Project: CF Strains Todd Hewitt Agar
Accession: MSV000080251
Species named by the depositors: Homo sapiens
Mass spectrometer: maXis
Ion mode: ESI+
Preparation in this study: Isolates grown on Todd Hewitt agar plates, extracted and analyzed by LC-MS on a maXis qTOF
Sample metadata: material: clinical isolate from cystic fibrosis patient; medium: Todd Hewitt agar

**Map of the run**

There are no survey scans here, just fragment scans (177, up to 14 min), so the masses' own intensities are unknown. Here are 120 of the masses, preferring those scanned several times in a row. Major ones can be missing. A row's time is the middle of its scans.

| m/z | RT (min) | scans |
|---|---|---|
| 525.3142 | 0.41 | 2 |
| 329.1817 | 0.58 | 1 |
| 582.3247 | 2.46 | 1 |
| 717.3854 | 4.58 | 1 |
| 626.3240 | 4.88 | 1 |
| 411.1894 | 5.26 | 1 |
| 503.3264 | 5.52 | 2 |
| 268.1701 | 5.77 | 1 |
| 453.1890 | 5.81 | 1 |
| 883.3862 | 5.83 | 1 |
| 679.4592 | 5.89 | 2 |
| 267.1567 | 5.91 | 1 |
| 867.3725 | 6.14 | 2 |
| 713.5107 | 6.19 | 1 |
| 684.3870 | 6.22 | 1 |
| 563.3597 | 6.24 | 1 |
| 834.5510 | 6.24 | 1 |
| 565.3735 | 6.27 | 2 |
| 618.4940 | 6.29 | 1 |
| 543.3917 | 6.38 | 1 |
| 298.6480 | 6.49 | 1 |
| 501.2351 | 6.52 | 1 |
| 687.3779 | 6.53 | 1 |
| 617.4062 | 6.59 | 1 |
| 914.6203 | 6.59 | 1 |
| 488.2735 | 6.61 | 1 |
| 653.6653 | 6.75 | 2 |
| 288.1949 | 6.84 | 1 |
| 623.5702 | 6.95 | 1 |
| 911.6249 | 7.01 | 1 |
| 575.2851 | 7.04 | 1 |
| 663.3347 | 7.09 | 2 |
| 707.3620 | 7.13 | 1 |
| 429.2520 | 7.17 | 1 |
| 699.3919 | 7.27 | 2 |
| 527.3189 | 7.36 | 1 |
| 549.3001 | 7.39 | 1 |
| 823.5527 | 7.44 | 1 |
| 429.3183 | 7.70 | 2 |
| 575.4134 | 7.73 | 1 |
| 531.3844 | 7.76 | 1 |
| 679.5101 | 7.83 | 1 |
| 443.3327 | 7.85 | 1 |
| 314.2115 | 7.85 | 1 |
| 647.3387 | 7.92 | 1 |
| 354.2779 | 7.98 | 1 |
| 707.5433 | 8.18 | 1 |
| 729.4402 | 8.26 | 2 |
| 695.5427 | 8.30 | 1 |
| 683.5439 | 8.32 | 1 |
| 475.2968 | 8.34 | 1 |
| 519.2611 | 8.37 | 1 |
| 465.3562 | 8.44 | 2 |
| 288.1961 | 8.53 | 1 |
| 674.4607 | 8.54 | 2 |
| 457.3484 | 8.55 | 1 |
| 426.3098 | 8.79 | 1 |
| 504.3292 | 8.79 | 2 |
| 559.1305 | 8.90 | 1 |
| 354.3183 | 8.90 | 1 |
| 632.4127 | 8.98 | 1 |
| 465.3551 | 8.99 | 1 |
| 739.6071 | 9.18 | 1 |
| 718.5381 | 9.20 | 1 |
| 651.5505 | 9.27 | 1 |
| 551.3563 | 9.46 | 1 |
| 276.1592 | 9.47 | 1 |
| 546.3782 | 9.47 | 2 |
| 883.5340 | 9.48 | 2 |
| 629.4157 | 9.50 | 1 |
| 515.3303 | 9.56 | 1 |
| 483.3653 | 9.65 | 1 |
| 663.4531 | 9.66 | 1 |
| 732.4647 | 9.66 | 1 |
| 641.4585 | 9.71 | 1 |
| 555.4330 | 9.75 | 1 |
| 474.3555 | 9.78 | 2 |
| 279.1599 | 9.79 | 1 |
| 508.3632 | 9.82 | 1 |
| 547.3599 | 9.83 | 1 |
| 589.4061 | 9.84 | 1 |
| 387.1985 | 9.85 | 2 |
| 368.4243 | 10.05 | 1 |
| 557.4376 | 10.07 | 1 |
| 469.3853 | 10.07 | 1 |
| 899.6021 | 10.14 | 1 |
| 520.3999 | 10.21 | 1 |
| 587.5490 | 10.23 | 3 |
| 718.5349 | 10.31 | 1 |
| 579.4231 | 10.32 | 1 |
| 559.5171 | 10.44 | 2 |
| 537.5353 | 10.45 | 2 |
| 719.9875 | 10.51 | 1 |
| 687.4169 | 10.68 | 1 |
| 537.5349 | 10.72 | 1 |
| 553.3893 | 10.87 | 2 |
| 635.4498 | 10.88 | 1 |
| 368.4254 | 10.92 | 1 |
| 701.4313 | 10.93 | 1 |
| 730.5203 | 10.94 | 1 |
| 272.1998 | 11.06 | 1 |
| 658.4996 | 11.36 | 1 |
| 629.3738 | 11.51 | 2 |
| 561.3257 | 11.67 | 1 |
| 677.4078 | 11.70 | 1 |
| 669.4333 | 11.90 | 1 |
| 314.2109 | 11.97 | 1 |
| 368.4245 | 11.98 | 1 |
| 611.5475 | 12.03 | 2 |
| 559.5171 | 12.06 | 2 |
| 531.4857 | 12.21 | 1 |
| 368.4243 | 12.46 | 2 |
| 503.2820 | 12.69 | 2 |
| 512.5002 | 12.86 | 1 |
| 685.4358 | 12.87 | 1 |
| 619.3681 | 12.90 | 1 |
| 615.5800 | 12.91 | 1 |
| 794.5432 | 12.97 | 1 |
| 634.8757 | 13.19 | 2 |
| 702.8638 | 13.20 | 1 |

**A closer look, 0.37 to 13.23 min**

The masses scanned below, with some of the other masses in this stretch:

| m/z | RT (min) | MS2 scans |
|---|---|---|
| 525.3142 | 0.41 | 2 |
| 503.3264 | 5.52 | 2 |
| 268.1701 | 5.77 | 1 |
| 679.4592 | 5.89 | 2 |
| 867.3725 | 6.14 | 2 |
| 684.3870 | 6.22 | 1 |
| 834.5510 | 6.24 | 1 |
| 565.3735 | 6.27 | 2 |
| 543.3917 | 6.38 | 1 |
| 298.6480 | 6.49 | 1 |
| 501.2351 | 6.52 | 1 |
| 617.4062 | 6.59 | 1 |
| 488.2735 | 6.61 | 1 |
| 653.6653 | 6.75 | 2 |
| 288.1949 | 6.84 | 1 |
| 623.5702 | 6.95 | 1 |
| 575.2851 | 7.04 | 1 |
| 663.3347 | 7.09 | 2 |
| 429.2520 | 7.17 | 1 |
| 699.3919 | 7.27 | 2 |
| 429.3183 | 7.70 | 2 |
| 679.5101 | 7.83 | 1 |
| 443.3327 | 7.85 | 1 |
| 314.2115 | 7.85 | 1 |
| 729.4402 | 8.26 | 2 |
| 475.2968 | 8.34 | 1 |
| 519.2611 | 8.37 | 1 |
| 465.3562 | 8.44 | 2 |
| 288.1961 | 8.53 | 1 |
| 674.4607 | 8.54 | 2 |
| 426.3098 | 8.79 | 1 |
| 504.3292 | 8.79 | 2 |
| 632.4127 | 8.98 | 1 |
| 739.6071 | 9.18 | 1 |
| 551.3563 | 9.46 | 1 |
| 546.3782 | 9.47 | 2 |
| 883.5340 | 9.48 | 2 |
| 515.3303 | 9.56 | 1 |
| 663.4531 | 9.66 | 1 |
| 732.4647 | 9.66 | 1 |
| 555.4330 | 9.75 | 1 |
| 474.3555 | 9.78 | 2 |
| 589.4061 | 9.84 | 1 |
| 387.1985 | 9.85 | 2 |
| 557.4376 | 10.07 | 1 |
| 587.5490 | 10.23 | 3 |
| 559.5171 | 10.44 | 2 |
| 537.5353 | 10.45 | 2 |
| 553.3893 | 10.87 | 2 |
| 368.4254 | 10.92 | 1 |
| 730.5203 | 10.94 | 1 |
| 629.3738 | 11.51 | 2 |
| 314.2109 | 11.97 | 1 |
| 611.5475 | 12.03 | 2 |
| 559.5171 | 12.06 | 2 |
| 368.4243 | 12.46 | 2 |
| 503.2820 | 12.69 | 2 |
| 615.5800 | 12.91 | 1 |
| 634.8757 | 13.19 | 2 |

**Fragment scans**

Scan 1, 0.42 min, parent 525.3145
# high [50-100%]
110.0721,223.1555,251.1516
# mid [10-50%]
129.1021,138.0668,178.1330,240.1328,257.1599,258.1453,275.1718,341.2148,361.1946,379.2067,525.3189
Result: C23H41N8O6+; most likely C23H40N8O6 as [M+H]+. No structure assigned. Confidence 0.95. Class: Polypeptides.
Assigned peaks:
- m/z 129.1021 C6H13N2O+
- m/z 178.1330 C10H16N3+
- m/z 223.1555 C11H19N4O+
- m/z 240.1328 C11H18N3O3+
- m/z 251.1516 C17H19N2+
- m/z 257.1599 C11H21N4O3+
- m/z 525.3189 precursor

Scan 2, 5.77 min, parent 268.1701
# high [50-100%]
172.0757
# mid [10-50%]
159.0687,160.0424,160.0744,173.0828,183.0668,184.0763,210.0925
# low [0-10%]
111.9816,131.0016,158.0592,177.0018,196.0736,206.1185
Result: C18H22NO+; most likely C18H21NO as [M+H]+. No structure assigned. Confidence 0.84. Class: Quinolines and derivatives.
Assigned peaks:
- m/z 158.0592 C10H8NO+
- m/z 172.0757 C11H10NO+ (C7H12 lost)
- m/z 184.0763 C12H10NO+ (C6H12 lost)
- m/z 196.0736 C13H10NO+ (C5H12 lost)

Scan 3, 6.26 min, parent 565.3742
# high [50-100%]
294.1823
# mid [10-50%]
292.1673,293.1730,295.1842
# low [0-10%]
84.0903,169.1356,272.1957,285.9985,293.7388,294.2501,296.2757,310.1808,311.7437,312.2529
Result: Best ion formula, uncertain: C36H50N2NaO2+. This ion alone may not settle the call. Confidence 0.80.
Assigned peaks:
- m/z 272.1957 C16H27NNaO+
- m/z 310.1808 C20H24NO2+

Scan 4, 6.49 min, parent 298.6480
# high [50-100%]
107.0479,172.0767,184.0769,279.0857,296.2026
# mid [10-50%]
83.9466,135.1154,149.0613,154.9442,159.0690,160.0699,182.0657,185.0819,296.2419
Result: No confident match or formula.

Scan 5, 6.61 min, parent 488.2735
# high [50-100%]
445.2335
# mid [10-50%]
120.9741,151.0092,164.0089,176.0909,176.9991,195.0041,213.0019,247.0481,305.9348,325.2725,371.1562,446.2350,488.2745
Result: A weak lead: LPE 17:1, C22H44NO7P, [M+Na]+.

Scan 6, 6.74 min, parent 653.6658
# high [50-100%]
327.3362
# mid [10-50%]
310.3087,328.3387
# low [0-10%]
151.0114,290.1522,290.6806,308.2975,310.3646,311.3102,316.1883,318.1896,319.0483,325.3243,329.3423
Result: C40H85N4O2+; most likely C20H42N2O as [2M+H]+. No structure assigned. This ion alone may not settle the call. Confidence 0.70.
Assigned peaks:
- m/z 310.3087 C20H40NO+
- m/z 327.3362 C20H43N2O+

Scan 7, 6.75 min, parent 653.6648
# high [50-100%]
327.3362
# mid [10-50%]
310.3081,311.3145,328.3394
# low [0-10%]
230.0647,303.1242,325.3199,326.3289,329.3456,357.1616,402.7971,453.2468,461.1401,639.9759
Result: Best ion formula, uncertain: C40H85N4O2+. Confidence 0.87.
Assigned peaks:
- m/z 310.3081 C20H40NO+
- m/z 311.3145 C18H39N4+
- m/z 325.3199 C20H41N2O+
- m/z 327.3362 C20H43N2O+

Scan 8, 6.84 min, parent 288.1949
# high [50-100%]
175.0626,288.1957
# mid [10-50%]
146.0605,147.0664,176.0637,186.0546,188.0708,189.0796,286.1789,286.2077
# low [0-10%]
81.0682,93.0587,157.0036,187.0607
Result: Ion formula C18H26NO2+; adduct and structure open. Confidence 0.90. Class: Quinolines and derivatives.
Assigned peaks:
- m/z 146.0605 C9H8NO+
- m/z 188.0708 C11H10NO2+
- m/z 288.1957 precursor

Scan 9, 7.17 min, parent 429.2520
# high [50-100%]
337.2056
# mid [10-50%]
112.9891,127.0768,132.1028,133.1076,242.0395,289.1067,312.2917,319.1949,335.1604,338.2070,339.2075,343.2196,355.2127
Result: Small ions: 132.1028 C6H14NO2+.

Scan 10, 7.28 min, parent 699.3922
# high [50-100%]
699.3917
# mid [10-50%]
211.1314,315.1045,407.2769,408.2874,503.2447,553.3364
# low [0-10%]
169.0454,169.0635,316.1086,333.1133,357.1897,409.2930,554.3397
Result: C34H60NaO13+; most likely C34H60O13 as [M+Na]+. No structure assigned. Confidence 0.94. Class: Fatty Acyls.
Assigned peaks:
- m/z 169.0454 C6H10NaO4+
- m/z 169.0635 C12H9O+
- m/z 699.3917 precursor
Ranked candidates for C34H60O13 [M+Na]+:
- CCCCCCCC=CC(CC(=O)O)OC(=O)CC(CCCCCCC)OC1OC(C)C(O)C(O)C1OC1OC(C)C(O)C(O)C1O (in silico) (0.12)
- none of these (0.88)

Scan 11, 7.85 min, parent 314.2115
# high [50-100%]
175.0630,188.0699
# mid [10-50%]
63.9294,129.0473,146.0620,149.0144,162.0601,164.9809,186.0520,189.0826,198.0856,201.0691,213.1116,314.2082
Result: C20H28NO2+; most likely C20H27NO2 as [M+H]+. No structure assigned.

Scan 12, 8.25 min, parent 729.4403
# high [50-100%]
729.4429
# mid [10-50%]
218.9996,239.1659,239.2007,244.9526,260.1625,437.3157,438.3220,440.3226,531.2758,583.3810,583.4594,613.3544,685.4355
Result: Best ion formula, uncertain: C36H66NaO13+. This scan alone may not settle the call.

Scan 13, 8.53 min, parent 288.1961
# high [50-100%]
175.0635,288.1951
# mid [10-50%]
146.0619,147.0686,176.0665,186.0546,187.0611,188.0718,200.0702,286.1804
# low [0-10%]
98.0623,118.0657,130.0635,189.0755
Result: Ion formula C18H26NO2+; adduct and structure open. Confidence 1.00. Class: Quinolines and derivatives.
Assigned peaks:
- m/z 118.0657 C8H8N+
- m/z 130.0635 C9H8N+
- m/z 288.1951 precursor

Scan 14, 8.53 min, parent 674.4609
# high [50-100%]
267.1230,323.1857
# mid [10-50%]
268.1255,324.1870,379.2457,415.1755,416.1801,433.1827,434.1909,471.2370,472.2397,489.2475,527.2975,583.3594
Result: Likely CC(C)(C)c1cc(CCC(=O)OCC(CO)(CO)COC(=O)CCc2cc(C(C)(C)C)c(O)c(C(C)(C)C)c2)cc(C(C)(C)C)c1O (C39H60O8, [M+NH4]+). Confidence 0.76.
Assigned peaks:
- m/z 267.1230 C14H19O5+
- m/z 323.1857 C18H27O5+
- m/z 379.2457 C22H35O5+
- m/z 433.1827 C23H29O8+
- m/z 489.2475 C27H37O8+
Ranked candidates for C39H60O8 [M+NH4]+:
- CC(C)(C)c1cc(CCC(=O)OCC(CO)(CO)COC(=O)CCc2cc(C(C)(C)C)c(O)c(C(C)(C)C)c2)cc(C(C)(C)C)c1O (0.76)
- none of these (0.24)

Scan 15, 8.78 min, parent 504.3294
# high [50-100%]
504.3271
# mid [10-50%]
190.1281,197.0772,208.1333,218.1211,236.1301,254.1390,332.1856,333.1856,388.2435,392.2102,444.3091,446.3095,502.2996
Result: Losses from the precursor: C2H4O2 to 444.3091.

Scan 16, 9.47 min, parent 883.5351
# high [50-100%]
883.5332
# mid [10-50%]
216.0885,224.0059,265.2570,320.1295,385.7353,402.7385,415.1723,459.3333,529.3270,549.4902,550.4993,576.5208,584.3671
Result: Best ion formula, uncertain: C45H81NaO13P+. This ion alone may not settle the call. Confidence 0.72.
Assigned peaks:
- m/z 549.4902 C35H65O4+
- m/z 883.5332 precursor

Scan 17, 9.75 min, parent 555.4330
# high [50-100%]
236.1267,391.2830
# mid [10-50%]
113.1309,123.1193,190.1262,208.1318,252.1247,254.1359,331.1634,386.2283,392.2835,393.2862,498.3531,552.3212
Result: Small ions: 113.1309 C8H17+.

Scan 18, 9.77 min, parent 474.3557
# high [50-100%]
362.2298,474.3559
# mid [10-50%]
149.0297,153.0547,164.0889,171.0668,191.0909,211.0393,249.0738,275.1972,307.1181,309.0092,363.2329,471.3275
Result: Best ion formula, uncertain: C29H48NO4+. This scan alone may not settle the call.

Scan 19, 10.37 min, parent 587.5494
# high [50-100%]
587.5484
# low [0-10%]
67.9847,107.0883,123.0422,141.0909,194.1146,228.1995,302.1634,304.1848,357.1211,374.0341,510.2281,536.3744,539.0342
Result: Best ion formula, uncertain: C36H72N2NaO2+. This ion alone may not settle the call.

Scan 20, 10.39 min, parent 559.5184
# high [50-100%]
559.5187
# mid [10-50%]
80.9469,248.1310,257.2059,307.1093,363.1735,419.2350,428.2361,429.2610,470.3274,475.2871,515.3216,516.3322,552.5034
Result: Best ion formula, uncertain: C34H68N2NaO2+. This ion alone may not settle the call.

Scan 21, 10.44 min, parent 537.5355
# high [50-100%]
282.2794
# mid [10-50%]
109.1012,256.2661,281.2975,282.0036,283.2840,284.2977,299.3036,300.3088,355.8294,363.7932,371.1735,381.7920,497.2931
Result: Best ion formula, uncertain: C34H69N2O2+. Much of the strong signal is not assigned to this ion.

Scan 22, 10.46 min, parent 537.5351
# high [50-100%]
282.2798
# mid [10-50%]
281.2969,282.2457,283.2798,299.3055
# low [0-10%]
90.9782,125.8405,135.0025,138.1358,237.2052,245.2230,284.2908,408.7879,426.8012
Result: C34H69N2O2+; most likely C34H68N2O2 as [M+H]+. No structure assigned. Confidence 0.80.
Assigned peaks:
- m/z 245.2230 C13H29N2O2+
- m/z 282.2798 C18H36NO+
- m/z 299.3055 C18H39N2O+
Ranked candidates for C34H68N2O2 [M+H]+:
- N-[2-(hexadecanoylamino)ethyl]hexadecanamide, CCCCCCCCCCCCCCCC(=O)NCCNC(=O)CCCCCCCCCCCCCCC (0.20)
- 2-hexyl-N-[2-(2-hexyldecanoylamino)ethyl]decanamide, CCCCCCCCC(CCCCCC)C(=O)NCCNC(=O)C(CCCCCC)CCCCCCCC (0.04)
- none of these (0.76)

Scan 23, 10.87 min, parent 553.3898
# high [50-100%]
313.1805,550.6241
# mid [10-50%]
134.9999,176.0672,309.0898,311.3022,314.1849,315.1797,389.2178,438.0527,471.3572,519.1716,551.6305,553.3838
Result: Best ion formula, uncertain: C33H54NaO5+. This scan alone may not settle the call. Much of the strong signal is not assigned to this ion.

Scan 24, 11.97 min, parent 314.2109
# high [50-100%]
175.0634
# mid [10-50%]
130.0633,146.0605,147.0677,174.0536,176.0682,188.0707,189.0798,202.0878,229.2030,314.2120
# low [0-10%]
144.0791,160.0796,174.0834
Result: C20H28NO2+; most likely C20H27NO2 as [M+H]+. No structure assigned. Confidence 0.97. Class: Quinolines and derivatives.
Assigned peaks:
- m/z 144.0791 C10H10N+
- m/z 146.0605 C9H8NO+
- m/z 174.0536 C10H8NO2+
- m/z 188.0707 C11H10NO2+
- m/z 314.2120 precursor

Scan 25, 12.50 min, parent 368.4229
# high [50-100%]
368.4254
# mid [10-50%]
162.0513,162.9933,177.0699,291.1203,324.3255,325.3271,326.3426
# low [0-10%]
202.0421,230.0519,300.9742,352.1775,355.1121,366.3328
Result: Best ion formula, uncertain: C25H54N+. This scan alone may not settle the call.

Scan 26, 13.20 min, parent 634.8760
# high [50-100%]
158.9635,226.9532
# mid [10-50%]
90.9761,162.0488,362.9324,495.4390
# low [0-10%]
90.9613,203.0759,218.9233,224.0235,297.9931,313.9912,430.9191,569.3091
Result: Reads as salt cluster ion. This scan alone may not settle the call. Confidence 0.78.

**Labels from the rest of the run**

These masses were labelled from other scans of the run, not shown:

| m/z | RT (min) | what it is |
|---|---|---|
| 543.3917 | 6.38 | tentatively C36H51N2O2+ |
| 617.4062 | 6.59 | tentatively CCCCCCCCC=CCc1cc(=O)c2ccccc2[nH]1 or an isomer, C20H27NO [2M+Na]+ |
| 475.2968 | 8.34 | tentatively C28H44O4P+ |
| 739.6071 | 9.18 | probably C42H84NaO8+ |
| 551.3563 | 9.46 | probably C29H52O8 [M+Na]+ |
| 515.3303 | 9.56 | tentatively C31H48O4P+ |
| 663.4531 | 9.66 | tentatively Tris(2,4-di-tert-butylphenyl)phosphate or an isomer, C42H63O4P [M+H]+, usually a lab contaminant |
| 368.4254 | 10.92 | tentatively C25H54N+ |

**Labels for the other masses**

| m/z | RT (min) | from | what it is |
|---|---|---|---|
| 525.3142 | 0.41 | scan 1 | probably C23H40N8O6 [M+H]+ |
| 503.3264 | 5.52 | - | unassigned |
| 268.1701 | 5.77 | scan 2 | probably C18H21NO [M+H]+ |
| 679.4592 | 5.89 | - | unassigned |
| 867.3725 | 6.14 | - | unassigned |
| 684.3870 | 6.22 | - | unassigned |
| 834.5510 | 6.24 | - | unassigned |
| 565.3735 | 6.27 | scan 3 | tentatively C36H50N2NaO2+ |
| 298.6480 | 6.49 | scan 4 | unassigned |
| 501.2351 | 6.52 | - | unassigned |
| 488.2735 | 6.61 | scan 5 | tentatively LPE 17:1, C22H44NO7P [M+Na]+, often an added standard |
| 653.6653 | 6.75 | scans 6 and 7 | probably C20H42N2O [2M+H]+ |
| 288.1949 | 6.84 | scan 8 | C18H26NO2+ |
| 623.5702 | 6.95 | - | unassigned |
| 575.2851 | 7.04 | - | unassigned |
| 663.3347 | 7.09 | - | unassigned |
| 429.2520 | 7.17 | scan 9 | unassigned |
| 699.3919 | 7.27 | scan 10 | probably C34H60O13 [M+Na]+ |
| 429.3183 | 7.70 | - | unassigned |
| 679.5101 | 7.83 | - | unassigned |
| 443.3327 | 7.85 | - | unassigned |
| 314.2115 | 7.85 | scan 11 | probably C20H27NO2 [M+H]+ |
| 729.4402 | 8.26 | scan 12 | tentatively C36H66NaO13+ |
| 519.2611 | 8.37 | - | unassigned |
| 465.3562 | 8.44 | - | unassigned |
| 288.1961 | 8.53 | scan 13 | C18H26NO2+ |
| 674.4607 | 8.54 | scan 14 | likely CC(C)(C)c1cc(CCC(=O)OCC(CO)(CO)COC(=O)CCc2cc(C(C)(C)C)c(O)c(C(C)(C)C)c2)cc(C(C)(C)C)c1O, C39H60O8 [M+NH4]+, usually a lab contaminant |
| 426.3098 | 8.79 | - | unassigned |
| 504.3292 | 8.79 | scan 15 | unassigned |
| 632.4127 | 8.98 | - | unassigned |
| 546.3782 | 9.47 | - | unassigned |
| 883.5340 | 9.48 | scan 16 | tentatively C45H81NaO13P+ |
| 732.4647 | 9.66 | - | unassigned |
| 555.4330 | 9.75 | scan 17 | unassigned |
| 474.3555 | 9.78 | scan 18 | tentatively C29H48NO4+ |
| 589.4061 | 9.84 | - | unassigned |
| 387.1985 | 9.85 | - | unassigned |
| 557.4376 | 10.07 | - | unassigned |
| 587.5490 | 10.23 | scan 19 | tentatively C36H72N2NaO2+ |
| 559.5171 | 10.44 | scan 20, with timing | probably [M+Na]+ of the molecule that gives 537.5353 (C34H68N2O2) |
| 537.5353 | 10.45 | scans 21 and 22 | probably C34H68N2O2 [M+H]+ |
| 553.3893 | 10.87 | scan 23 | tentatively C33H54NaO5+ (the spectrum may be mixed) |
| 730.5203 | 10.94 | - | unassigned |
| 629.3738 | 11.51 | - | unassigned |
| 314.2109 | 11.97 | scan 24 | probably C20H27NO2 [M+H]+ |
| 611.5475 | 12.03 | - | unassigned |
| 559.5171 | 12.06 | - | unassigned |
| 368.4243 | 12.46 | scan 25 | tentatively C25H54N+ |
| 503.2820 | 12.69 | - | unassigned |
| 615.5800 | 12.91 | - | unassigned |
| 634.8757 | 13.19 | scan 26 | probably a salt cluster ion |

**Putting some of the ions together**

- At 10.45 min, 2 masses probably come from one molecule, C34H68N2O2: 537.5353 [M+H]+ and 559.5171 [M+Na]+.